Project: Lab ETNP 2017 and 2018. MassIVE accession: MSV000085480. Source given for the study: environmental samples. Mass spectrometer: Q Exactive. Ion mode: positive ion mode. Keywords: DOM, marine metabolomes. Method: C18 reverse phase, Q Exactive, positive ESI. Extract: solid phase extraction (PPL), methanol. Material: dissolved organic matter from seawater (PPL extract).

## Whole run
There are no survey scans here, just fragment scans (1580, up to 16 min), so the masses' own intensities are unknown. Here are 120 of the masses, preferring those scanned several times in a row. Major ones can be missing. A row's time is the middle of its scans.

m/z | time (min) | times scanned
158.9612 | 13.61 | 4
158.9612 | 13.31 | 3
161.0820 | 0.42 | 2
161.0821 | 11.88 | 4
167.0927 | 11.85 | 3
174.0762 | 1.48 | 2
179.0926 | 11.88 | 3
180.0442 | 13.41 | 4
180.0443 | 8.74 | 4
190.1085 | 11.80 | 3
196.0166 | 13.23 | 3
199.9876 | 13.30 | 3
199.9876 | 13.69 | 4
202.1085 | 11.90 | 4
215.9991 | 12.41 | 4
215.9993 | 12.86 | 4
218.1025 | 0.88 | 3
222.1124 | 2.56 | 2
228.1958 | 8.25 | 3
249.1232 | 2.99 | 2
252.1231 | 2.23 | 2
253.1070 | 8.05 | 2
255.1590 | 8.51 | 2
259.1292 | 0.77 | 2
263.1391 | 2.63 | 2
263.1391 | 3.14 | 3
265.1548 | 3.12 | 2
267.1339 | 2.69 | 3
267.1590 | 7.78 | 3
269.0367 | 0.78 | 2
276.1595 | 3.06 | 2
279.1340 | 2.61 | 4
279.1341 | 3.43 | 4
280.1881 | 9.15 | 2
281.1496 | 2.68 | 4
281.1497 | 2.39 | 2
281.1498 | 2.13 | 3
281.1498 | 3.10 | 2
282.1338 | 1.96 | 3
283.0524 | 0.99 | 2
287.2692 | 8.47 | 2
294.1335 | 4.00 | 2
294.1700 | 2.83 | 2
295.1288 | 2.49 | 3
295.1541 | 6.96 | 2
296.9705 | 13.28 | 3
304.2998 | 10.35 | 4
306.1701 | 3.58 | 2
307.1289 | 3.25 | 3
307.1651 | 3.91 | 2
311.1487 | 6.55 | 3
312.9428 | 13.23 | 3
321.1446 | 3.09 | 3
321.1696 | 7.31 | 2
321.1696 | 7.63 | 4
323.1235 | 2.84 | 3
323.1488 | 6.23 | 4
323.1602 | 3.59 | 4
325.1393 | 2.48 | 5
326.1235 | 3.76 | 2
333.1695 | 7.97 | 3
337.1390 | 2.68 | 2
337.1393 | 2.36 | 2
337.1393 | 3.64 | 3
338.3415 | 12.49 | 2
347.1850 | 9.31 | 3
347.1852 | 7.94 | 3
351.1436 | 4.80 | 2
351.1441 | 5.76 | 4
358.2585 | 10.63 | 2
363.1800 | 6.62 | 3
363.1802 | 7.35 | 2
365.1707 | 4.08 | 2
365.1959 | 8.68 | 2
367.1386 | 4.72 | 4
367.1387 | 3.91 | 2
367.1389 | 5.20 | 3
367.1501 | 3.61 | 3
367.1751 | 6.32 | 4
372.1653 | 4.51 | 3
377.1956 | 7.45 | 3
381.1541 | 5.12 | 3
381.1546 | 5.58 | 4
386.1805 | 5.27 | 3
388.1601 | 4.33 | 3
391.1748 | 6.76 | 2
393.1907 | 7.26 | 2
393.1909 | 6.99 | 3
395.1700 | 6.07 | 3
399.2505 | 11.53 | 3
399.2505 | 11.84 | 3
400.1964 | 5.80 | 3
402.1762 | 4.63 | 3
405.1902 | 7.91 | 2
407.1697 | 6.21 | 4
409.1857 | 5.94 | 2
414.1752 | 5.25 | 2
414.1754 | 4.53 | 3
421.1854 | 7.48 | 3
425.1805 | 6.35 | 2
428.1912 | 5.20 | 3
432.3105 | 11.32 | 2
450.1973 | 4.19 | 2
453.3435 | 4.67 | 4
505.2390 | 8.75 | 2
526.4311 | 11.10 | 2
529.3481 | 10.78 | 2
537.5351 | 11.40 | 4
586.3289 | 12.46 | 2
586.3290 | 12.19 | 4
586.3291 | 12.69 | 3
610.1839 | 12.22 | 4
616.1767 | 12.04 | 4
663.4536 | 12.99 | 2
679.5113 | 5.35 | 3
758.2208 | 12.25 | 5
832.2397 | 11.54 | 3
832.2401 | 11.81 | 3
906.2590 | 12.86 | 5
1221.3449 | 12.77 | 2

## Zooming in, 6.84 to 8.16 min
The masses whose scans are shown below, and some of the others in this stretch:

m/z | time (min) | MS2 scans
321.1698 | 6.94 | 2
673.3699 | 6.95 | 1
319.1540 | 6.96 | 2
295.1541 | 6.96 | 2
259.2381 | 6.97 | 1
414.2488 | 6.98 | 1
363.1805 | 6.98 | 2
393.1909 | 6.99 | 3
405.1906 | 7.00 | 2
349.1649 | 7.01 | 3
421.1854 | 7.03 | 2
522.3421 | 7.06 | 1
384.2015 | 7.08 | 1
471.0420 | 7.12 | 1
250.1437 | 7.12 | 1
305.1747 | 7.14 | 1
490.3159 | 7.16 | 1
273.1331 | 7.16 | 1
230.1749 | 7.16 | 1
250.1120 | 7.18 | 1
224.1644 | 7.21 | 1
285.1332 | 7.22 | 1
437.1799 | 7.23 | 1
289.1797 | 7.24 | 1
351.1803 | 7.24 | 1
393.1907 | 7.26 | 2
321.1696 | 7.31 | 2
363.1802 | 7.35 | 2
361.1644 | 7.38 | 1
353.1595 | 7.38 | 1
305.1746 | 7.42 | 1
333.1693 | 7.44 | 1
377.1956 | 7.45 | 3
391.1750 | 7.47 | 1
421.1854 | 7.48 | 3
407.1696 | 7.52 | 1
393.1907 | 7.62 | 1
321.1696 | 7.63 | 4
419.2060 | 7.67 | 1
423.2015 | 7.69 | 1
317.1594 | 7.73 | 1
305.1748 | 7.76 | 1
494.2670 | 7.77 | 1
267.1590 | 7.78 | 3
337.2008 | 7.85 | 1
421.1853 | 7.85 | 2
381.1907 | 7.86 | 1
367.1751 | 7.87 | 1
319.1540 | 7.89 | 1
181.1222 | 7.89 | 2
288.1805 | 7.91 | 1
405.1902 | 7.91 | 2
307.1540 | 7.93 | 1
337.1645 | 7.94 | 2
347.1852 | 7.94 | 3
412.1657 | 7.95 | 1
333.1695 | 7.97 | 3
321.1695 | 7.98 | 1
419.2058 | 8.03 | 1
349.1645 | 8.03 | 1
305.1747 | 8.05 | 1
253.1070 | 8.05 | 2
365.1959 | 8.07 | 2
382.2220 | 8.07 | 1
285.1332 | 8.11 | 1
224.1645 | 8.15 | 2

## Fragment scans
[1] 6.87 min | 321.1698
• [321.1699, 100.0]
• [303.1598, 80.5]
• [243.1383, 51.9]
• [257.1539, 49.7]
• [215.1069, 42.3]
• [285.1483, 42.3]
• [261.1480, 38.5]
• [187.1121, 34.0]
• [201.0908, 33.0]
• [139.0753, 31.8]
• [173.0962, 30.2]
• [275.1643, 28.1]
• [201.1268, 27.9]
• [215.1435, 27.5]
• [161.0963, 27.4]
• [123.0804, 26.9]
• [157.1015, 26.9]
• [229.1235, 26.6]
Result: The ion is C18H25O5+. (p = 0.99).
Assigned peaks: 321.1699: C18H25O5+ (precursor) | 303.1598: C18H23O4+ (H2O lost) | 285.1483: C18H21O3+ (2 H2O lost) | 275.1643: C17H23O3+ (CH2O2 lost) | 261.1480: C16H21O3+ (C2H4O2 lost) | 257.1539: C17H21O2+ (CH2O2 + H2O lost) | 243.1383: C16H19O2+ (C2H6O3 lost) | 215.1435: C15H19O+ (C3H6O4 lost) | 215.1069: C14H15O2+ (C4H10O3 lost) | 201.1268: C14H17O+ (C4H8O4 lost) | 201.0908: C13H13O2+ (C5H12O3 lost) | 187.1121: C13H15O+ (C5H10O4 lost) | 173.0962: C12H13O+ (C6H12O4 lost) | 161.0963: C11H13O+ (C7H12O4 lost) | 157.1015: C12H13+ (C6H12O5 lost) | 139.0753: C8H11O2+ (C10H14O3 lost) | 123.0804: C8H11O+ (C10H14O4 lost)

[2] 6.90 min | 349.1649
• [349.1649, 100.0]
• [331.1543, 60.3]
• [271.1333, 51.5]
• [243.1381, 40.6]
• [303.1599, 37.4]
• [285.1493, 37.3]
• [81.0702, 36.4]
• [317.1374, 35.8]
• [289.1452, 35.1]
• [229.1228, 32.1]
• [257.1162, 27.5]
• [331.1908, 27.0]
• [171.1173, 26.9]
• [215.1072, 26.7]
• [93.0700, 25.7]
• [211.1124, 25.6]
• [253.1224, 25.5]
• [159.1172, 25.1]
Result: The ion is C19H25O6+. (p = 1.00).
Assigned peaks: 349.1649: C19H25O6+ (precursor) | 331.1543: C19H23O5+ (H2O lost) | 317.1374: C18H21O5+ (CH4O lost) | 303.1599: C18H23O4+ (CH2O2 lost) | 285.1493: C18H21O3+ (CH2O2 + H2O lost) | 271.1333: C17H19O3+ (C2H6O3 lost) | 253.1224: C17H17O2+ | 243.1381: C16H19O2+ (C3H6O4 lost) | 229.1228: C15H17O2+ (C4H8O4 lost) | 215.1072: C14H15O2+ (C5H10O4 lost) | 211.1124: C15H15O+ (C4H10O5 lost) | 171.1173: C13H15+ (C6H10O6 lost) | 159.1172: C12H15+ (C7H10O6 lost) | 93.0700: C7H9+ | 81.0702: C6H9+

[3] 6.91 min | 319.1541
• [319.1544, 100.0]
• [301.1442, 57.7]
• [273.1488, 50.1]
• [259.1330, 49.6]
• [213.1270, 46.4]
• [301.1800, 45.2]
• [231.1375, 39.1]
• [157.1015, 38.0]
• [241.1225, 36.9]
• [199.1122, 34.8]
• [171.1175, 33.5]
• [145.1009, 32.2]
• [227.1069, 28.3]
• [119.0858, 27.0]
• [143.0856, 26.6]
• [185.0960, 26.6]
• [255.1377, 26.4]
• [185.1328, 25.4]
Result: The ion is C18H23O5+. (p = 1.00).
Assigned peaks: 319.1544: C18H23O5+ (precursor) | 301.1442: C18H21O4+ (H2O lost) | 273.1488: C17H21O3+ (CH2O2 lost) | 259.1330: C16H19O3+ (C2H4O2 lost) | 255.1377: C17H19O2+ (CH2O2 + H2O lost) | 241.1225: C16H17O2+ (C2H6O3 lost) | 231.1375: C15H19O2+ (C3H4O3 lost) | 227.1069: C15H15O2+ (C3H8O3 lost) | 213.1270: C15H17O+ (C3H6O4 lost) | 199.1122: C14H15O+ (C4H8O4 lost) | 185.1328: C14H17+ (C4H6O5 lost) | 185.0960: C13H13O+ (C5H10O4 lost) | 171.1175: C13H15+ (C5H8O5 lost) | 157.1015: C12H13+ (C6H10O5 lost) | 145.1009: C11H13+ (C7H10O5 lost) | 143.0856: C11H11+ (C7H12O5 lost) | 119.0858: C9H11+

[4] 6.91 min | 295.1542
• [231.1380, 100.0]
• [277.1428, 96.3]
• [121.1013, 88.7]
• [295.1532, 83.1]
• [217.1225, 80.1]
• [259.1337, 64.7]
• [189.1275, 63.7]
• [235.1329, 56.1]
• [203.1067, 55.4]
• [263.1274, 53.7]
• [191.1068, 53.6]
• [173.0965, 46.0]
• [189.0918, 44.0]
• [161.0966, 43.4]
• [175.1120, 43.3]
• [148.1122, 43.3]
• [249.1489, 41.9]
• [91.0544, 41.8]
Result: Likely formula C16H22O5 ([M+H]+, ion C16H23O5+). (p = 0.95).
Assigned peaks: 295.1532: C16H23O5+ (precursor) | 277.1428: C16H21O4+ (H2O lost) | 263.1274: C15H19O4+ (CH4O lost) | 259.1337: C16H19O3+ (2 H2O lost) | 249.1489: C15H21O3+ (CH2O2 lost) | 235.1329: C14H19O3+ (C2H4O2 lost) | 231.1380: C15H19O2+ (CH2O2 + H2O lost) | 217.1225: C14H17O2+ (C2H6O3 lost) | 203.1067: C13H15O2+ (C3H8O3 lost) | 191.1068: C12H15O2+ (C4H8O3 lost) | 189.1275: C13H17O+ (C3H6O4 lost) | 189.0918: C12H13O2+ (C4H10O3 lost) | 175.1120: C12H15O+ (C4H8O4 lost) | 173.0965: C12H13O+ (C4H10O4 lost) | 161.0966: C11H13O+ (C5H10O4 lost) | 121.1013: C9H13+ (C7H10O5 lost) | 91.0544: C7H7+

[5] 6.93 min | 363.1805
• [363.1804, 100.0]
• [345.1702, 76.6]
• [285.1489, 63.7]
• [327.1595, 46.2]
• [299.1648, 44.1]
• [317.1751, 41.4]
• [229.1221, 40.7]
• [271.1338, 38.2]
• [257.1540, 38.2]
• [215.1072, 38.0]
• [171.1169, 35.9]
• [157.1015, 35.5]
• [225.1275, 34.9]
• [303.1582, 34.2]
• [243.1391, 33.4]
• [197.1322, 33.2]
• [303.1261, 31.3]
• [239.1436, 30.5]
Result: Likely formula C20H26O6 ([M+H]+, ion C20H27O6+). (p = 0.89).
Assigned peaks: 363.1804: C20H27O6+ (precursor) | 345.1702: C20H25O5+ (H2O lost) | 327.1595: C20H23O4+ (2 H2O lost) | 317.1751: C19H25O4+ (CH2O2 lost) | 303.1582: C18H23O4+ (C2H4O2 lost) | 299.1648: C19H23O3+ (CH2O2 + H2O lost) | 285.1489: C18H21O3+ (C2H6O3 lost) | 271.1338: C17H19O3+ (C3H8O3 lost) | 257.1540: C17H21O2+ (C3H6O4 lost) | 239.1436: C17H19O+ (C3H8O5 lost) | 229.1221: C15H17O2+ (C5H10O4 lost) | 225.1275: C16H17O+ (C4H10O5 lost) | 215.1072: C14H15O2+ (C6H12O4 lost) | 197.1322: C15H17+ (C5H10O6 lost) | 171.1169: C13H15+ (C7H12O6 lost) | 157.1015: C12H13+

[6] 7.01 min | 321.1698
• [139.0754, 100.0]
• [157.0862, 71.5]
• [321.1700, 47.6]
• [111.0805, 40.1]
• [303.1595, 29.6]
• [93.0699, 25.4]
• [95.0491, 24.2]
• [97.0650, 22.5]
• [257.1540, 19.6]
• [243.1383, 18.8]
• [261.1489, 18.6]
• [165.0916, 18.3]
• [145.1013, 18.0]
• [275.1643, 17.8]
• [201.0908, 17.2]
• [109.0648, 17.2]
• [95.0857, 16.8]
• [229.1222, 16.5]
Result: The ion is C18H25O5+. (p = 1.00).
Assigned peaks: 321.1700: C18H25O5+ (precursor) | 303.1595: C18H23O4+ (H2O lost) | 275.1643: C17H23O3+ (CH2O2 lost) | 261.1489: C16H21O3+ (C2H4O2 lost) | 257.1540: C17H21O2+ (CH2O2 + H2O lost) | 243.1383: C16H19O2+ (C2H6O3 lost) | 229.1222: C15H17O2+ (C3H8O3 lost) | 201.0908: C13H13O2+ (C5H12O3 lost) | 165.0916: C10H13O2+ (C8H12O3 lost) | 157.0862: C8H13O3+ (C10H12O2 lost) | 145.1013: C11H13+ (C7H12O5 lost) | 139.0754: C8H11O2+ (C10H14O3 lost) | 111.0805: C7H11O+ | 109.0648: C7H9O+ | 97.0650: C6H9O+ | 95.0857: C7H11+ | 95.0491: C6H7O+ | 93.0699: C7H9+

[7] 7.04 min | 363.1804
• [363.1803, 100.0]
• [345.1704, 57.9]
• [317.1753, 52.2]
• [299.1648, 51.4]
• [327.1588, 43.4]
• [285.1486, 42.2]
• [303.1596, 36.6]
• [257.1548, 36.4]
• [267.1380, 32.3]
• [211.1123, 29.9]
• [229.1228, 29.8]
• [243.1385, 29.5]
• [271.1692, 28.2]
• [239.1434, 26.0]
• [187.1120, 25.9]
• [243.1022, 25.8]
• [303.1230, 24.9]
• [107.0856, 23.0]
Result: Likely formula C20H26O6 ([M+H]+, ion C20H27O6+). (p = 0.83).
Assigned peaks: 363.1803: C20H27O6+ (precursor) | 345.1704: C20H25O5+ (H2O lost) | 327.1588: C20H23O4+ (2 H2O lost) | 317.1753: C19H25O4+ (CH2O2 lost) | 303.1596: C18H23O4+ (C2H4O2 lost) | 303.1230: C17H19O5+ (C3H8O lost) | 299.1648: C19H23O3+ (CH2O2 + H2O lost) | 285.1486: C18H21O3+ (C2H6O3 lost) | 271.1692: C18H23O2+ (C2H4O4 lost) | 267.1380: C18H19O2+ | 243.1385: C16H19O2+ (C4H8O4 lost) | 243.1022: C15H15O3+ (C5H12O3 lost) | 239.1434: C17H19O+ (C3H8O5 lost) | 229.1228: C15H17O2+ (C5H10O4 lost) | 211.1123: C15H15O+ (C5H12O5 lost) | 187.1120: C13H15O+ (C7H12O5 lost) | 107.0856: C8H11+

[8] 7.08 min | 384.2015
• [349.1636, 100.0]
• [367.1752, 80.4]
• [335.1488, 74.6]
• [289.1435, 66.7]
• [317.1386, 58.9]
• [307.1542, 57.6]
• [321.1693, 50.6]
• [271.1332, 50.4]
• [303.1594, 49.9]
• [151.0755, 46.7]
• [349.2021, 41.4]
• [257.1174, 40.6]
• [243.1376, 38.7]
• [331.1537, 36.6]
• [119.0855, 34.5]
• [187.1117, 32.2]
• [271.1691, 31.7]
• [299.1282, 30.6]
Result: Likely formula C19H26O7 ([M+NH4]+, ion C19H30NO7+). (p = 0.94).
Assigned peaks: 367.1752: C19H27O7+ (NH3 lost) | 335.1488: C18H23O6+ | 331.1537: C19H23O5+ (2 H2O + NH3 lost) | 321.1693: C18H25O5+ (CH5NO2 lost) | 317.1386: C18H21O5+ | 307.1542: C17H23O5+ (C2H7NO2 lost) | 303.1594: C18H23O4+ | 299.1282: C18H19O4+ | 289.1435: C17H21O4+ | 271.1691: C18H23O2+ | 271.1332: C17H19O3+ | 257.1174: C16H17O3+ | 243.1376: C16H19O2+ | 187.1117: C13H15O+ (C6H15NO6 lost) | 151.0755: C9H11O2+ | 119.0855: C9H11+

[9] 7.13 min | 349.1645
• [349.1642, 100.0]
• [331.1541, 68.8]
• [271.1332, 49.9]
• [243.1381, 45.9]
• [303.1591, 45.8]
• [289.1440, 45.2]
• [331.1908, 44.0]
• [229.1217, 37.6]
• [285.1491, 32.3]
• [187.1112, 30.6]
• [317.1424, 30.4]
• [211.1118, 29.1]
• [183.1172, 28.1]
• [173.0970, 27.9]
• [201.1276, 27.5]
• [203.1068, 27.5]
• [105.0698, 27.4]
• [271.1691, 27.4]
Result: The ion is C19H25O6+. (p = 1.00).
Assigned peaks: 349.1642: C19H25O6+ (precursor) | 331.1541: C19H23O5+ (H2O lost) | 303.1591: C18H23O4+ (CH2O2 lost) | 289.1440: C17H21O4+ (C2H4O2 lost) | 285.1491: C18H21O3+ (CH2O2 + H2O lost) | 271.1691: C18H23O2+ (CH2O4 lost) | 271.1332: C17H19O3+ (C2H6O3 lost) | 243.1381: C16H19O2+ (C3H6O4 lost) | 229.1217: C15H17O2+ (C4H8O4 lost) | 211.1118: C15H15O+ (C4H10O5 lost) | 203.1068: C13H15O2+ (C6H10O4 lost) | 201.1276: C14H17O+ (C5H8O5 lost) | 187.1112: C13H15O+ (C6H10O5 lost) | 183.1172: C14H15+ (C5H10O6 lost) | 173.0970: C12H13O+ (C7H12O5 lost) | 105.0698: C8H9+

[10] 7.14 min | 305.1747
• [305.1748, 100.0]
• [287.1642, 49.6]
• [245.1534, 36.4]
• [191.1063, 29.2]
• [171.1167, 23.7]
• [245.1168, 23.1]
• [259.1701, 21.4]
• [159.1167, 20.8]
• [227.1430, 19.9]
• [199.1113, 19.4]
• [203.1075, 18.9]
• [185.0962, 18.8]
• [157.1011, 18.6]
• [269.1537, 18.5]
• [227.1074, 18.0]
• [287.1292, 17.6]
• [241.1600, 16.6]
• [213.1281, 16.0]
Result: The ion is C18H25O4+. (p = 1.00).
Assigned peaks: 305.1748: C18H25O4+ (precursor) | 287.1642: C18H23O3+ (H2O lost) | 269.1537: C18H21O2+ (2 H2O lost) | 259.1701: C17H23O2+ (CH2O2 lost) | 245.1534: C16H21O2+ (C2H4O2 lost) | 245.1168: C15H17O3+ (C3H8O lost) | 227.1430: C16H19O+ (C2H6O3 lost) | 227.1074: C15H15O2+ | 213.1281: C15H17O+ (C3H8O3 lost) | 203.1075: C13H15O2+ (C5H10O2 lost) | 199.1113: C14H15O+ (C4H10O3 lost) | 191.1063: C12H15O2+ (C6H10O2 lost) | 185.0962: C13H13O+ (C5H12O3 lost) | 171.1167: C13H15+ (C5H10O4 lost) | 159.1167: C12H15+ (C6H10O4 lost) | 157.1011: C12H13+ (C6H12O4 lost)

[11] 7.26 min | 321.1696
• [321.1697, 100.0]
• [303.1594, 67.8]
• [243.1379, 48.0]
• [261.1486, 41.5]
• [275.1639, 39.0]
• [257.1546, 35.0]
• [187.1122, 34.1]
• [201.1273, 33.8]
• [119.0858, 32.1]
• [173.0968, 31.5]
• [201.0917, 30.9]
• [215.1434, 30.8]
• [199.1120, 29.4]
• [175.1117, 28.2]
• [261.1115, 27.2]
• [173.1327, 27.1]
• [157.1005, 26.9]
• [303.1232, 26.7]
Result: Likely formula C18H24O5 ([M+H]+, ion C18H25O5+). (p = 0.87).
Assigned peaks: 321.1697: C18H25O5+ (precursor) | 303.1594: C18H23O4+ (H2O lost) | 275.1639: C17H23O3+ (CH2O2 lost) | 261.1486: C16H21O3+ (C2H4O2 lost) | 261.1115: C15H17O4+ (C3H8O lost) | 257.1546: C17H21O2+ (CH2O2 + H2O lost) | 243.1379: C16H19O2+ (C2H6O3 lost) | 215.1434: C15H19O+ (C3H6O4 lost) | 201.1273: C14H17O+ (C4H8O4 lost) | 201.0917: C13H13O2+ (C5H12O3 lost) | 199.1120: C14H15O+ (C4H10O4 lost) | 187.1122: C13H15O+ (C5H10O4 lost) | 175.1117: C12H15O+ (C6H10O4 lost) | 173.1327: C13H17+ (C5H8O5 lost) | 173.0968: C12H13O+ (C6H12O4 lost) | 157.1005: C12H13+ (C6H12O5 lost) | 119.0858: C9H11+

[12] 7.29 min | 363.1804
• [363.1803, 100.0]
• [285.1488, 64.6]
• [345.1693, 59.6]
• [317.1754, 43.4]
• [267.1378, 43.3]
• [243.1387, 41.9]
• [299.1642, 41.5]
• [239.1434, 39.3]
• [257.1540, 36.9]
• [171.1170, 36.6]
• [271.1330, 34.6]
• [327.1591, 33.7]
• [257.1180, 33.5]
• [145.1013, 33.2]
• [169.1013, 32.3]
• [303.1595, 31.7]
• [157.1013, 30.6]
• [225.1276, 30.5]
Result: Likely formula C20H26O6 ([M+H]+, ion C20H27O6+). (p = 0.84).
Assigned peaks: 363.1803: C20H27O6+ (precursor) | 345.1693: C20H25O5+ (H2O lost) | 327.1591: C20H23O4+ (2 H2O lost) | 317.1754: C19H25O4+ (CH2O2 lost) | 303.1595: C18H23O4+ (C2H4O2 lost) | 299.1642: C19H23O3+ (CH2O2 + H2O lost) | 285.1488: C18H21O3+ (C2H6O3 lost) | 271.1330: C17H19O3+ (C3H8O3 lost) | 267.1378: C18H19O2+ | 257.1540: C17H21O2+ (C3H6O4 lost) | 257.1180: C16H17O3+ (C4H10O3 lost) | 243.1387: C16H19O2+ (C4H8O4 lost) | 239.1434: C17H19O+ (C3H8O5 lost) | 225.1276: C16H17O+ (C4H10O5 lost) | 171.1170: C13H15+ (C7H12O6 lost) | 169.1013: C13H13+ (C7H14O6 lost) | 157.1013: C12H13+ | 145.1013: C11H13+

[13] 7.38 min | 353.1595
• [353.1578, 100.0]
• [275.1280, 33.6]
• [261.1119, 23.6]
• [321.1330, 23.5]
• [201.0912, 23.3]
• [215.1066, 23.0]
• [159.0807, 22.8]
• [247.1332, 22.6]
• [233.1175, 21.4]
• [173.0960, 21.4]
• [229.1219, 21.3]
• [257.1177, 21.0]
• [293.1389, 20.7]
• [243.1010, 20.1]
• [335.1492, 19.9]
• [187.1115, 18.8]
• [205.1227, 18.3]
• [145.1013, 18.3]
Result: Likely formula C18H24O7 ([M+H]+, ion C18H25O7+). (p = 0.86).
Assigned peaks: 353.1578: C18H25O7+ (precursor) | 335.1492: C18H23O6+ (H2O lost) | 321.1330: C17H21O6+ (CH4O lost) | 293.1389: C16H21O5+ (C2H4O2 lost) | 275.1280: C16H19O4+ (C2H6O3 lost) | 261.1119: C15H17O4+ (C3H8O3 lost) | 257.1177: C16H17O3+ | 247.1332: C15H19O3+ (C3H6O4 lost) | 243.1010: C15H15O3+ | 233.1175: C14H17O3+ (C4H8O4 lost) | 229.1219: C15H17O2+ (C3H8O5 lost) | 215.1066: C14H15O2+ (C4H10O5 lost) | 205.1227: C13H17O2+ (C5H8O5 lost) | 201.0912: C13H13O2+ (C5H12O5 lost) | 187.1115: C13H15O+ (C5H10O6 lost) | 173.0960: C12H13O+ (C6H12O6 lost) | 159.0807: C11H11O+ (C7H14O6 lost) | 145.1013: C11H13+

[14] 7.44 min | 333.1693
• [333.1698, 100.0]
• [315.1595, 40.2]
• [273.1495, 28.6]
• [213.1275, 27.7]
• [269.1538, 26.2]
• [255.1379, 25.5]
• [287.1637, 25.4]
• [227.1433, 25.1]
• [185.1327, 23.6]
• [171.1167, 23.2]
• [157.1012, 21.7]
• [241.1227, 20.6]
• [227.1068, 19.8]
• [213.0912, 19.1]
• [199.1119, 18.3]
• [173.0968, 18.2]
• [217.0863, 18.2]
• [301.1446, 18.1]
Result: Likely formula C19H24O5 ([M+H]+, ion C19H25O5+). (p = 0.71).
Assigned peaks: 333.1698: C19H25O5+ (precursor) | 315.1595: C19H23O4+ (H2O lost) | 287.1637: C18H23O3+ (CH2O2 lost) | 273.1495: C17H21O3+ (C2H4O2 lost) | 269.1538: C18H21O2+ (CH2O2 + H2O lost) | 255.1379: C17H19O2+ (C2H6O3 lost) | 241.1227: C16H17O2+ (C3H8O3 lost) | 227.1433: C16H19O+ (C3H6O4 lost) | 227.1068: C15H15O2+ (C4H10O3 lost) | 217.0863: C13H13O3+ (C6H12O2 lost) | 213.1275: C15H17O+ (C4H8O4 lost) | 213.0912: C14H13O2+ (C5H12O3 lost) | 199.1119: C14H15O+ (C5H10O4 lost) | 185.1327: C14H17+ (C5H8O5 lost) | 173.0968: C12H13O+ (C7H12O4 lost) | 171.1167: C13H15+ (C6H10O5 lost) | 157.1012: C12H13+ (C7H12O5 lost)

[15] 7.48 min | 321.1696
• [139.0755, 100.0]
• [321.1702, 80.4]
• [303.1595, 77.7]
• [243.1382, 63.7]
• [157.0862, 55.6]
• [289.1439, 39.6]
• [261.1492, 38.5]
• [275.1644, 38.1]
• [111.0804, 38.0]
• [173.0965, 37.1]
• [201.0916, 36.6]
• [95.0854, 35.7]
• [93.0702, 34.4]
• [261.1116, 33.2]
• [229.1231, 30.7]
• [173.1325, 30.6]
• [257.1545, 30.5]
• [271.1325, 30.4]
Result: The ion is C18H25O5+. (p = 1.00).
Assigned peaks: 321.1702: C18H25O5+ (precursor) | 303.1595: C18H23O4+ (H2O lost) | 289.1439: C17H21O4+ (CH4O lost) | 275.1644: C17H23O3+ (CH2O2 lost) | 271.1325: C17H19O3+ | 261.1492: C16H21O3+ (C2H4O2 lost) | 261.1116: C15H17O4+ (C3H8O lost) | 257.1545: C17H21O2+ (CH2O2 + H2O lost) | 243.1382: C16H19O2+ (C2H6O3 lost) | 229.1231: C15H17O2+ (C3H8O3 lost) | 201.0916: C13H13O2+ (C5H12O3 lost) | 173.1325: C13H17+ (C5H8O5 lost) | 173.0965: C12H13O+ (C6H12O4 lost) | 157.0862: C8H13O3+ (C10H12O2 lost) | 139.0755: C8H11O2+ (C10H14O3 lost) | 111.0804: C7H11O+ | 95.0854: C7H11+ | 93.0702: C7H9+

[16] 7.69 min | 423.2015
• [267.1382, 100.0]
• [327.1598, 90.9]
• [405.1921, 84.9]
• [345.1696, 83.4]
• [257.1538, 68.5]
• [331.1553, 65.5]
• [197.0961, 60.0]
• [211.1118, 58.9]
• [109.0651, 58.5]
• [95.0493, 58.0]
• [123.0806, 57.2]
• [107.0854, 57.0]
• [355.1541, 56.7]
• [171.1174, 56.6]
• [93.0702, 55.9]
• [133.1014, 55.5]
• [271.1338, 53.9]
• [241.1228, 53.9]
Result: Best ion formula, uncertain: C22H31O8+. (p = 0.80).
Assigned peaks: 355.1541: C21H23O5+ | 345.1696: C20H25O5+ (C2H6O3 lost) | 327.1598: C20H23O4+ | 271.1338: C17H19O3+ (C5H12O5 lost) | 257.1538: C17H21O2+ (C5H10O6 lost) | 241.1228: C16H17O2+ (C6H14O6 lost) | 211.1118: C15H15O+ | 197.0961: C14H13O+ | 171.1174: C13H15+ | 133.1014: C10H13+ | 123.0806: C8H11O+ | 109.0651: C7H9O+ | 107.0854: C8H11+ | 95.0493: C6H7O+ | 93.0702: C7H9+

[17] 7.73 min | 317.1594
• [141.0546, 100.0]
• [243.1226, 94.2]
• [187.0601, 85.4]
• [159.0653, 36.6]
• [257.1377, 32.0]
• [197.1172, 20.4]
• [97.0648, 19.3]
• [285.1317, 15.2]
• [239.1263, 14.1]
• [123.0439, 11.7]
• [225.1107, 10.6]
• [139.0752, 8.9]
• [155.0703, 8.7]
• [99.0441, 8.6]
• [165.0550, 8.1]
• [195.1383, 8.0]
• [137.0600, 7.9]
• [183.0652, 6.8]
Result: Likely formula C15H24O7 ([M+H]+, ion C15H25O7+). (p = 0.90).
Assigned peaks: 257.1377: C13H21O5+ (C2H4O2 lost) | 243.1226: C12H19O5+ (C3H6O2 lost) | 197.1172: C11H17O3+ (C4H8O4 lost) | 195.1383: C12H19O2+ (C3H6O5 lost) | 187.0601: C8H11O5+ (C7H14O2 lost) | 183.0652: C9H11O4+ (C6H14O3 lost) | 165.0550: C9H9O3+ | 159.0653: C7H11O4+ (C8H14O3 lost) | 155.0703: C8H11O3+ (C7H14O4 lost) | 141.0546: C7H9O3+ (C8H16O4 lost) | 139.0752: C8H11O2+ (C7H14O5 lost) | 137.0600: C8H9O2+ (C7H16O5 lost) | 123.0439: C7H7O2+ (C8H18O5 lost) | 99.0441: C5H7O2+ | 97.0648: C6H9O+

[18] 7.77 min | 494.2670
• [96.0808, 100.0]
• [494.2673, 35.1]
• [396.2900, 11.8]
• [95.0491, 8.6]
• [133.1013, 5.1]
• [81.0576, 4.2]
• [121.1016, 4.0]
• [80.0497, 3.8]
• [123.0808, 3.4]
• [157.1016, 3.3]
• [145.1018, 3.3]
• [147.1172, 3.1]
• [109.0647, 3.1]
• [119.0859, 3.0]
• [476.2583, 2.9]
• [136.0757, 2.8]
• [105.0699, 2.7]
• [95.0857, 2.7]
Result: Ranked ion formulas (unconfirmed): C26H41NO6P+, score 0.64. Top candidate: [M+H]+ of C26H40NO6P. Under C26H41NO6P+: peaks explained: 396.2900 C26H38NO2+, 133.1013 C10H13+, 96.0808 C6H10N+, 95.0491 C6H7O+. Neutral losses: H3PO4 to 396.2900.

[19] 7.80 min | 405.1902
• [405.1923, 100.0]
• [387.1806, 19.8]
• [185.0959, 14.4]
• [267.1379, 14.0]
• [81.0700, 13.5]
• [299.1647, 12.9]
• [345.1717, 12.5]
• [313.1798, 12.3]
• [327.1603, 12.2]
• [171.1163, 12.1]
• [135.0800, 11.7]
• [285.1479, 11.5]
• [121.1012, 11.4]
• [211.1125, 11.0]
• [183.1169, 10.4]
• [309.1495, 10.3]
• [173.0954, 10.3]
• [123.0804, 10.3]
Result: Best ion formula, uncertain: C22H29O7+. (p = 0.88).
Assigned peaks: 405.1923: C22H29O7+ (precursor) | 387.1806: C22H27O6+ (H2O lost) | 313.1798: C20H25O3+ (C2H4O4 lost) | 309.1495: C20H21O3+ | 299.1647: C19H23O3+ (C3H6O4 lost) | 285.1479: C18H21O3+ (C4H8O4 lost) | 267.1379: C18H19O2+ (C4H10O5 lost) | 211.1125: C15H15O+ (C7H14O6 lost) | 185.0959: C13H13O+ | 183.1169: C14H15+ | 173.0954: C12H13O+ | 171.1163: C13H15+ | 135.0800: C9H11O+ | 123.0804: C8H11O+ | 121.1012: C9H13+ | 81.0700: C6H9+

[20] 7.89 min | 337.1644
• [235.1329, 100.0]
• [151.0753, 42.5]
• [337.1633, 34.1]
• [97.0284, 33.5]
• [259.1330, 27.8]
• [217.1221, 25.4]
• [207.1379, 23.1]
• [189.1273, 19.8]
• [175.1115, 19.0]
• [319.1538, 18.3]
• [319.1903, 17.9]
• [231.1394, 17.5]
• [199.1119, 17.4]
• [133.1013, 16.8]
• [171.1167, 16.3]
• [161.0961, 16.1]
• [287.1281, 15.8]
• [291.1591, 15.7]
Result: The ion is C18H25O6+. (p = 1.00).
Assigned peaks: 337.1633: C18H25O6+ (precursor) | 319.1538: C18H23O5+ (H2O lost) | 291.1591: C17H23O4+ (CH2O2 lost) | 287.1281: C17H19O4+ | 259.1330: C16H19O3+ (C2H6O3 lost) | 235.1329: C14H19O3+ (C4H6O3 lost) | 217.1221: C14H17O2+ (C4H8O4 lost) | 207.1379: C13H19O2+ (C5H6O4 lost) | 199.1119: C14H15O+ (C4H10O5 lost) | 189.1273: C13H17O+ (C5H8O5 lost) | 175.1115: C12H15O+ (C6H10O5 lost) | 171.1167: C13H15+ (C5H10O6 lost) | 161.0961: C11H13O+ (C7H12O5 lost) | 151.0753: C9H11O2+ (C9H14O4 lost) | 133.1013: C10H13+ | 97.0284: C5H5O2+

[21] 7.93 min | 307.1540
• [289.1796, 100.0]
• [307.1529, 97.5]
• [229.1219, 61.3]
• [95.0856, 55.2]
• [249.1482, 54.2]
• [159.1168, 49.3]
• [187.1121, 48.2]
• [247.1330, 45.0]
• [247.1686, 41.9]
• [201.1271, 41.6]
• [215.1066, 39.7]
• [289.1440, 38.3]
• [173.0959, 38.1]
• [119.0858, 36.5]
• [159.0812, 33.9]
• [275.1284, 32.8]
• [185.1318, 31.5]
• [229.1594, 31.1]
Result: The ion is C17H23O5+. (p = 1.00).
Assigned peaks: 307.1529: C17H23O5+ (precursor) | 289.1440: C17H21O4+ (H2O lost) | 275.1284: C16H19O4+ (CH4O lost) | 249.1482: C15H21O3+ (C2H2O2 lost) | 247.1330: C15H19O3+ (C2H4O2 lost) | 229.1594: C16H21O+ (CH2O4 lost) | 229.1219: C15H17O2+ (C2H6O3 lost) | 215.1066: C14H15O2+ (C3H8O3 lost) | 201.1271: C14H17O+ (C3H6O4 lost) | 187.1121: C13H15O+ (C4H8O4 lost) | 185.1318: C14H17+ (C3H6O5 lost) | 173.0959: C12H13O+ (C5H10O4 lost) | 159.1168: C12H15+ (C5H8O5 lost) | 159.0812: C11H11O+ (C6H12O4 lost) | 119.0858: C9H11+ (C8H12O5 lost) | 95.0856: C7H11+

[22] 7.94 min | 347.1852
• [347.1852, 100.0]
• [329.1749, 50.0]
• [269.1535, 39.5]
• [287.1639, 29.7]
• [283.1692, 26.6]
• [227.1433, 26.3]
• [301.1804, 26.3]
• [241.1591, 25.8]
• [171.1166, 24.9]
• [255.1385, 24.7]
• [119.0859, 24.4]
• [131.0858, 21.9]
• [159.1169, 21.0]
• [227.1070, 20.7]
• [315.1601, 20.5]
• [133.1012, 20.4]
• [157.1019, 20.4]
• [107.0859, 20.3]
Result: The ion is C20H27O5+. (p = 1.00).
Assigned peaks: 347.1852: C20H27O5+ (precursor) | 329.1749: C20H25O4+ (H2O lost) | 315.1601: C19H23O4+ (CH4O lost) | 301.1804: C19H25O3+ (CH2O2 lost) | 287.1639: C18H23O3+ (C2H4O2 lost) | 283.1692: C19H23O2+ (CH2O2 + H2O lost) | 269.1535: C18H21O2+ (C2H6O3 lost) | 255.1385: C17H19O2+ (C3H8O3 lost) | 241.1591: C17H21O+ (C3H6O4 lost) | 227.1433: C16H19O+ (C4H8O4 lost) | 227.1070: C15H15O2+ (C5H12O3 lost) | 171.1166: C13H15+ (C7H12O5 lost) | 159.1169: C12H15+ (C8H12O5 lost) | 157.1019: C12H13+ (C8H14O5 lost) | 133.1012: C10H13+ | 131.0858: C10H11+ | 119.0859: C9H11+ | 107.0859: C8H11+

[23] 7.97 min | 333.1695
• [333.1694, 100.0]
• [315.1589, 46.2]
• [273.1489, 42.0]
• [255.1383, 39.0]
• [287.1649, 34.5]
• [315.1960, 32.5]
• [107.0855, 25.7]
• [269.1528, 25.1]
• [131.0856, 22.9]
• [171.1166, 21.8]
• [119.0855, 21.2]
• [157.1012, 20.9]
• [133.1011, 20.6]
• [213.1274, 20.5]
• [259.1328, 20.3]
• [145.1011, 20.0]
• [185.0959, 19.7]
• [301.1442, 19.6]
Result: The ion is C19H25O5+. (p = 1.00).
Assigned peaks: 333.1694: C19H25O5+ (precursor) | 315.1589: C19H23O4+ (H2O lost) | 301.1442: C18H21O4+ (CH4O lost) | 287.1649: C18H23O3+ (CH2O2 lost) | 273.1489: C17H21O3+ (C2H4O2 lost) | 269.1528: C18H21O2+ (CH2O2 + H2O lost) | 259.1328: C16H19O3+ (C3H6O2 lost) | 255.1383: C17H19O2+ (C2H6O3 lost) | 213.1274: C15H17O+ (C4H8O4 lost) | 185.0959: C13H13O+ (C6H12O4 lost) | 171.1166: C13H15+ (C6H10O5 lost) | 157.1012: C12H13+ (C7H12O5 lost) | 145.1011: C11H13+ (C8H12O5 lost) | 133.1011: C10H13+ | 131.0856: C10H11+ | 119.0855: C9H11+ | 107.0855: C8H11+

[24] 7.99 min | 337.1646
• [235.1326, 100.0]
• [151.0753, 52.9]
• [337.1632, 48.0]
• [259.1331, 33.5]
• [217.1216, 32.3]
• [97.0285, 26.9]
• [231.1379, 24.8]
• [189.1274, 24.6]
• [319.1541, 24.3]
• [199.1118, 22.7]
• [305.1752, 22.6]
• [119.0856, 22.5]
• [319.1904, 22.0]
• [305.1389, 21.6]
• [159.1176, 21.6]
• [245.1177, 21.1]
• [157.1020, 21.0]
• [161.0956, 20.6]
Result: The ion is C18H25O6+. (p = 1.00).
Assigned peaks: 337.1632: C18H25O6+ (precursor) | 319.1541: C18H23O5+ (H2O lost) | 305.1389: C17H21O5+ (CH4O lost) | 259.1331: C16H19O3+ (C2H6O3 lost) | 245.1177: C15H17O3+ (C3H8O3 lost) | 235.1326: C14H19O3+ (C4H6O3 lost) | 231.1379: C15H19O2+ (C3H6O4 lost) | 217.1216: C14H17O2+ (C4H8O4 lost) | 199.1118: C14H15O+ (C4H10O5 lost) | 189.1274: C13H17O+ (C5H8O5 lost) | 161.0956: C11H13O+ (C7H12O5 lost) | 159.1176: C12H15+ (C6H10O6 lost) | 157.1020: C12H13+ (C6H12O6 lost) | 151.0753: C9H11O2+ (C9H14O4 lost) | 119.0856: C9H11+ | 97.0285: C5H5O2+

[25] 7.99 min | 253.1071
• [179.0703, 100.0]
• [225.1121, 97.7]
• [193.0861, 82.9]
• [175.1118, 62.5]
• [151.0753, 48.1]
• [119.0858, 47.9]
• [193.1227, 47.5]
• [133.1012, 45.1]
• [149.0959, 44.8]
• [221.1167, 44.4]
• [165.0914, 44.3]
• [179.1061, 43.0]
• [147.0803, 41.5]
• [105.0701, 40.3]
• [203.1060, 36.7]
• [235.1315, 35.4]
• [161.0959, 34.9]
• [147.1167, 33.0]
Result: The ion is C13H17O5+. (p = 1.00).
Assigned peaks: 225.1121: C12H17O4+ (CO lost) | 193.0861: C11H13O3+ (C2H4O2 lost) | 179.1061: C11H15O2+ (C2H2O3 lost) | 179.0703: C10H11O3+ (C3H6O2 lost) | 175.1118: C12H15O+ (CH2O4 lost) | 165.0914: C10H13O2+ (C3H4O3 lost) | 161.0959: C11H13O+ (C2H4O4 lost) | 151.0753: C9H11O2+ (C4H6O3 lost) | 149.0959: C10H13O+ (C3H4O4 lost) | 147.1167: C11H15+ (C2H2O5 lost) | 147.0803: C10H11O+ (C3H6O4 lost) | 133.1012: C10H13+ (C3H4O5 lost) | 119.0858: C9H11+ (C4H6O5 lost) | 105.0701: C8H9+ (C5H8O5 lost)

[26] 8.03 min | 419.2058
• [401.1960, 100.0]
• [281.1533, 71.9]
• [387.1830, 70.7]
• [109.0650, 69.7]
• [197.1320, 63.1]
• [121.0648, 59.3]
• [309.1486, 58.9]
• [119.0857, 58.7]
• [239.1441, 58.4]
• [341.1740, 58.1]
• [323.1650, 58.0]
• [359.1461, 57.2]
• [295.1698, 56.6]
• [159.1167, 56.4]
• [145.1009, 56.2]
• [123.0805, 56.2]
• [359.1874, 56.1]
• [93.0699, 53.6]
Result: Best ion formula, uncertain: C23H31O7+. (p = 0.78).
Assigned peaks: 401.1960: C23H29O6+ (H2O lost) | 341.1740: C21H25O4+ (C2H6O3 lost) | 323.1650: C21H23O3+ | 309.1486: C20H21O3+ | 295.1698: C20H23O2+ (C3H8O5 lost) | 281.1533: C19H21O2+ (C4H10O5 lost) | 197.1320: C15H17+ | 159.1167: C12H15+ | 145.1009: C11H13+ | 123.0805: C8H11O+ | 121.0648: C8H9O+ | 119.0857: C9H11+ | 109.0650: C7H9O+ | 93.0699: C7H9+

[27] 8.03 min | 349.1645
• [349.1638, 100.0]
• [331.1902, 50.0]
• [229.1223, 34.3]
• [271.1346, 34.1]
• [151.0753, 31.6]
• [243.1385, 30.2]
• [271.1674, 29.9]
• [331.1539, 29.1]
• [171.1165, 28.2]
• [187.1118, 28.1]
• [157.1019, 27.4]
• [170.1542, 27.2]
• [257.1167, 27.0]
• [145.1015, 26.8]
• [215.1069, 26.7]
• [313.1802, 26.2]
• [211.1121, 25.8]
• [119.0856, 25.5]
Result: The ion is C19H25O6+. (p = 1.00).
Assigned peaks: 349.1638: C19H25O6+ (precursor) | 331.1539: C19H23O5+ (H2O lost) | 257.1167: C16H17O3+ (C3H8O3 lost) | 243.1385: C16H19O2+ (C3H6O4 lost) | 229.1223: C15H17O2+ (C4H8O4 lost) | 215.1069: C14H15O2+ (C5H10O4 lost) | 211.1121: C15H15O+ (C4H10O5 lost) | 187.1118: C13H15O+ (C6H10O5 lost) | 171.1165: C13H15+ (C6H10O6 lost) | 157.1019: C12H13+ (C7H12O6 lost) | 151.0753: C9H11O2+ (C10H14O4 lost) | 145.1015: C11H13+ | 119.0856: C9H11+

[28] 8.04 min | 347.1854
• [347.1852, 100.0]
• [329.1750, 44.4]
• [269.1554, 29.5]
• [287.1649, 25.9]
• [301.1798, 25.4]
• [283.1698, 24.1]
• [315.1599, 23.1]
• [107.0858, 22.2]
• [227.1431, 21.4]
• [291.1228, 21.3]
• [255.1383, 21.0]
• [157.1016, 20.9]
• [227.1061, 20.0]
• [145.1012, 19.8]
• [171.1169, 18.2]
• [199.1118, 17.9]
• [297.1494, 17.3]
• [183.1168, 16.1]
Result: The ion is C20H27O5+. (p = 0.99).
Assigned peaks: 347.1852: C20H27O5+ (precursor) | 329.1750: C20H25O4+ (H2O lost) | 315.1599: C19H23O4+ (CH4O lost) | 301.1798: C19H25O3+ (CH2O2 lost) | 297.1494: C19H21O3+ | 291.1228: C16H19O5+ (C4H8 lost) | 287.1649: C18H23O3+ (C2H4O2 lost) | 283.1698: C19H23O2+ (CH2O2 + H2O lost) | 255.1383: C17H19O2+ (C3H8O3 lost) | 227.1431: C16H19O+ (C4H8O4 lost) | 227.1061: C15H15O2+ (C5H12O3 lost) | 199.1118: C14H15O+ (C6H12O4 lost) | 183.1168: C14H15+ (C6H12O5 lost) | 171.1169: C13H15+ (C7H12O5 lost) | 157.1016: C12H13+ (C8H14O5 lost) | 145.1012: C11H13+ | 107.0858: C8H11+

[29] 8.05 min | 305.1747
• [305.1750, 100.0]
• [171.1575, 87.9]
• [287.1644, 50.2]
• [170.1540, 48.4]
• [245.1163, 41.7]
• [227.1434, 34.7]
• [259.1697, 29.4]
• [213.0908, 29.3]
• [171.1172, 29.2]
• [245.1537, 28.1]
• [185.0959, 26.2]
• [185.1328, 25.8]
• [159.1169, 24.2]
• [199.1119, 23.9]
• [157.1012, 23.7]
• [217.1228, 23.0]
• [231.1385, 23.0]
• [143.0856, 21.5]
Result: The ion is C18H25O4+. (p = 1.00).
Assigned peaks: 305.1750: C18H25O4+ (precursor) | 287.1644: C18H23O3+ (H2O lost) | 259.1697: C17H23O2+ (CH2O2 lost) | 245.1537: C16H21O2+ (C2H4O2 lost) | 231.1385: C15H19O2+ (C3H6O2 lost) | 227.1434: C16H19O+ (C2H6O3 lost) | 217.1228: C14H17O2+ (C4H8O2 lost) | 199.1119: C14H15O+ (C4H10O3 lost) | 185.1328: C14H17+ (C4H8O4 lost) | 185.0959: C13H13O+ (C5H12O3 lost) | 171.1172: C13H15+ (C5H10O4 lost) | 159.1169: C12H15+ (C6H10O4 lost) | 157.1012: C12H13+ (C6H12O4 lost) | 143.0856: C11H11+ (C7H14O4 lost)

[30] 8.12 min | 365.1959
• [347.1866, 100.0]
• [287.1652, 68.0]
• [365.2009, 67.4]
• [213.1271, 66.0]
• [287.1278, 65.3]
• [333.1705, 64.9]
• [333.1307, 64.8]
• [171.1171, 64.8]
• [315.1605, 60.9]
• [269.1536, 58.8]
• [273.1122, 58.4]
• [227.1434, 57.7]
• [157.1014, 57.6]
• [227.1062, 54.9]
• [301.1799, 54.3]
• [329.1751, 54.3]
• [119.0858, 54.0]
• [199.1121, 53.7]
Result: Likely formula C20H28O6 ([M+H]+, ion C20H29O6+). (p = 0.83).
Assigned peaks: 333.1705: C19H25O5+ (CH4O lost) | 329.1751: C20H25O4+ (2 H2O lost) | 301.1799: C19H25O3+ (CH2O2 + H2O lost) | 287.1652: C18H23O3+ (C2H6O3 lost) | 287.1278: C17H19O4+ | 269.1536: C18H21O2+ | 227.1434: C16H19O+ (C4H10O5 lost) | 213.1271: C15H17O+ (C5H12O5 lost) | 199.1121: C14H15O+ (C6H14O5 lost) | 171.1171: C13H15+ (C7H14O6 lost) | 157.1014: C12H13+ | 119.0858: C9H11+

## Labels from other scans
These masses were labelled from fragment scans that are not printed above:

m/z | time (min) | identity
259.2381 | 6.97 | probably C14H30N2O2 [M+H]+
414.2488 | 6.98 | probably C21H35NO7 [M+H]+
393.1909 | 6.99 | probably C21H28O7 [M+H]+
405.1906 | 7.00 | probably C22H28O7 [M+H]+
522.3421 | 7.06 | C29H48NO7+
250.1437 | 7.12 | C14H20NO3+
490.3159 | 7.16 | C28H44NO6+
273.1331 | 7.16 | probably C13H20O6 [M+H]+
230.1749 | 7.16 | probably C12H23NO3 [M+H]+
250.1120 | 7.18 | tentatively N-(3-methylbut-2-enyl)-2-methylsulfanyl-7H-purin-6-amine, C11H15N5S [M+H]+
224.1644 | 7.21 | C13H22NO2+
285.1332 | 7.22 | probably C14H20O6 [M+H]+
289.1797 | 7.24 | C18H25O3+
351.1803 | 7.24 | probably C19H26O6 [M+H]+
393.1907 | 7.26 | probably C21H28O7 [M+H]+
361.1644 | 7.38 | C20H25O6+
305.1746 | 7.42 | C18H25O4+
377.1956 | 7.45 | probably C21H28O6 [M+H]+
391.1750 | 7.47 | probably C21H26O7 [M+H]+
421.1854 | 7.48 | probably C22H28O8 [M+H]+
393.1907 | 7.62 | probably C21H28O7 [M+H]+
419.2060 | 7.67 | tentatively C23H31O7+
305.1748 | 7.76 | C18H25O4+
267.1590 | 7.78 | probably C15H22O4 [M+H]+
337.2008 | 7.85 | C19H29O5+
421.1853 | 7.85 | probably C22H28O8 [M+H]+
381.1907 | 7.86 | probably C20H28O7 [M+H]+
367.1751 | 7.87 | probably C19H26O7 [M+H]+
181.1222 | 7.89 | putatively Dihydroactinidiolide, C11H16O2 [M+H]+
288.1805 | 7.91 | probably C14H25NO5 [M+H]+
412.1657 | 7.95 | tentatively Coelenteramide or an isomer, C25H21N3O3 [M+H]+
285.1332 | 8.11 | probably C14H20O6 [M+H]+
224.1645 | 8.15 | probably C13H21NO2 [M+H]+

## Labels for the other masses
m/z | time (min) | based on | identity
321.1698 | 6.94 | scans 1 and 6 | C18H25O5+
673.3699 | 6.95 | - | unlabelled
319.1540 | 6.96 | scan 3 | C18H23O5+
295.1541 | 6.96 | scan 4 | probably C16H22O5 [M+H]+
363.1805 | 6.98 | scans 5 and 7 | probably C20H26O6 [M+H]+
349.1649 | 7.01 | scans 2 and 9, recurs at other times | C19H25O6+ (perhaps background, or a peak's tail)
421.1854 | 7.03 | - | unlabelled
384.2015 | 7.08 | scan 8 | probably C19H26O7 [M+NH4]+
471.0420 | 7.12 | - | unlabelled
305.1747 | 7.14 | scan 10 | C18H25O4+
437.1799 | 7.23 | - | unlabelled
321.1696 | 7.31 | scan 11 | probably C18H24O5 [M+H]+
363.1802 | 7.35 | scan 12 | probably C20H26O6 [M+H]+
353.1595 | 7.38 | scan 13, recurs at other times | probably C18H24O7 [M+H]+ (perhaps background, or a peak's tail)
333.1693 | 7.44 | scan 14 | probably C19H24O5 [M+H]+
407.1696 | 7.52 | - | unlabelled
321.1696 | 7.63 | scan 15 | C18H25O5+
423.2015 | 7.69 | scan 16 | tentatively C22H31O8+
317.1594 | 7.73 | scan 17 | probably C15H24O7 [M+H]+
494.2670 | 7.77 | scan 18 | unlabelled
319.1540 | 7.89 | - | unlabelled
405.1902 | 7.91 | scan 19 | tentatively C22H29O7+
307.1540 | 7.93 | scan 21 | C17H23O5+
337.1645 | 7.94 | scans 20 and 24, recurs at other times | C18H25O6+ (perhaps background, or a peak's tail)
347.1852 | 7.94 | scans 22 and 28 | C20H27O5+
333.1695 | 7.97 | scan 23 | C19H25O5+
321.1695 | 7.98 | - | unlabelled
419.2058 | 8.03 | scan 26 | tentatively C23H31O7+
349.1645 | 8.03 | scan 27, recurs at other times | C19H25O6+ (perhaps background, or a peak's tail)
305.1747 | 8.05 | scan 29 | C18H25O4+
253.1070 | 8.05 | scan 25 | C13H17O5+
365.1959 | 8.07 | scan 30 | probably C20H28O6 [M+H]+
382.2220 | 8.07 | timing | probably [M+NH4]+ of the molecule that gives 365.1959 (C20H28O6)

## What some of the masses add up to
- At 8.07 min, 2 masses probably come from one molecule, C20H28O6: 365.1959 [M+H]+ and 382.2220 [M+NH4]+.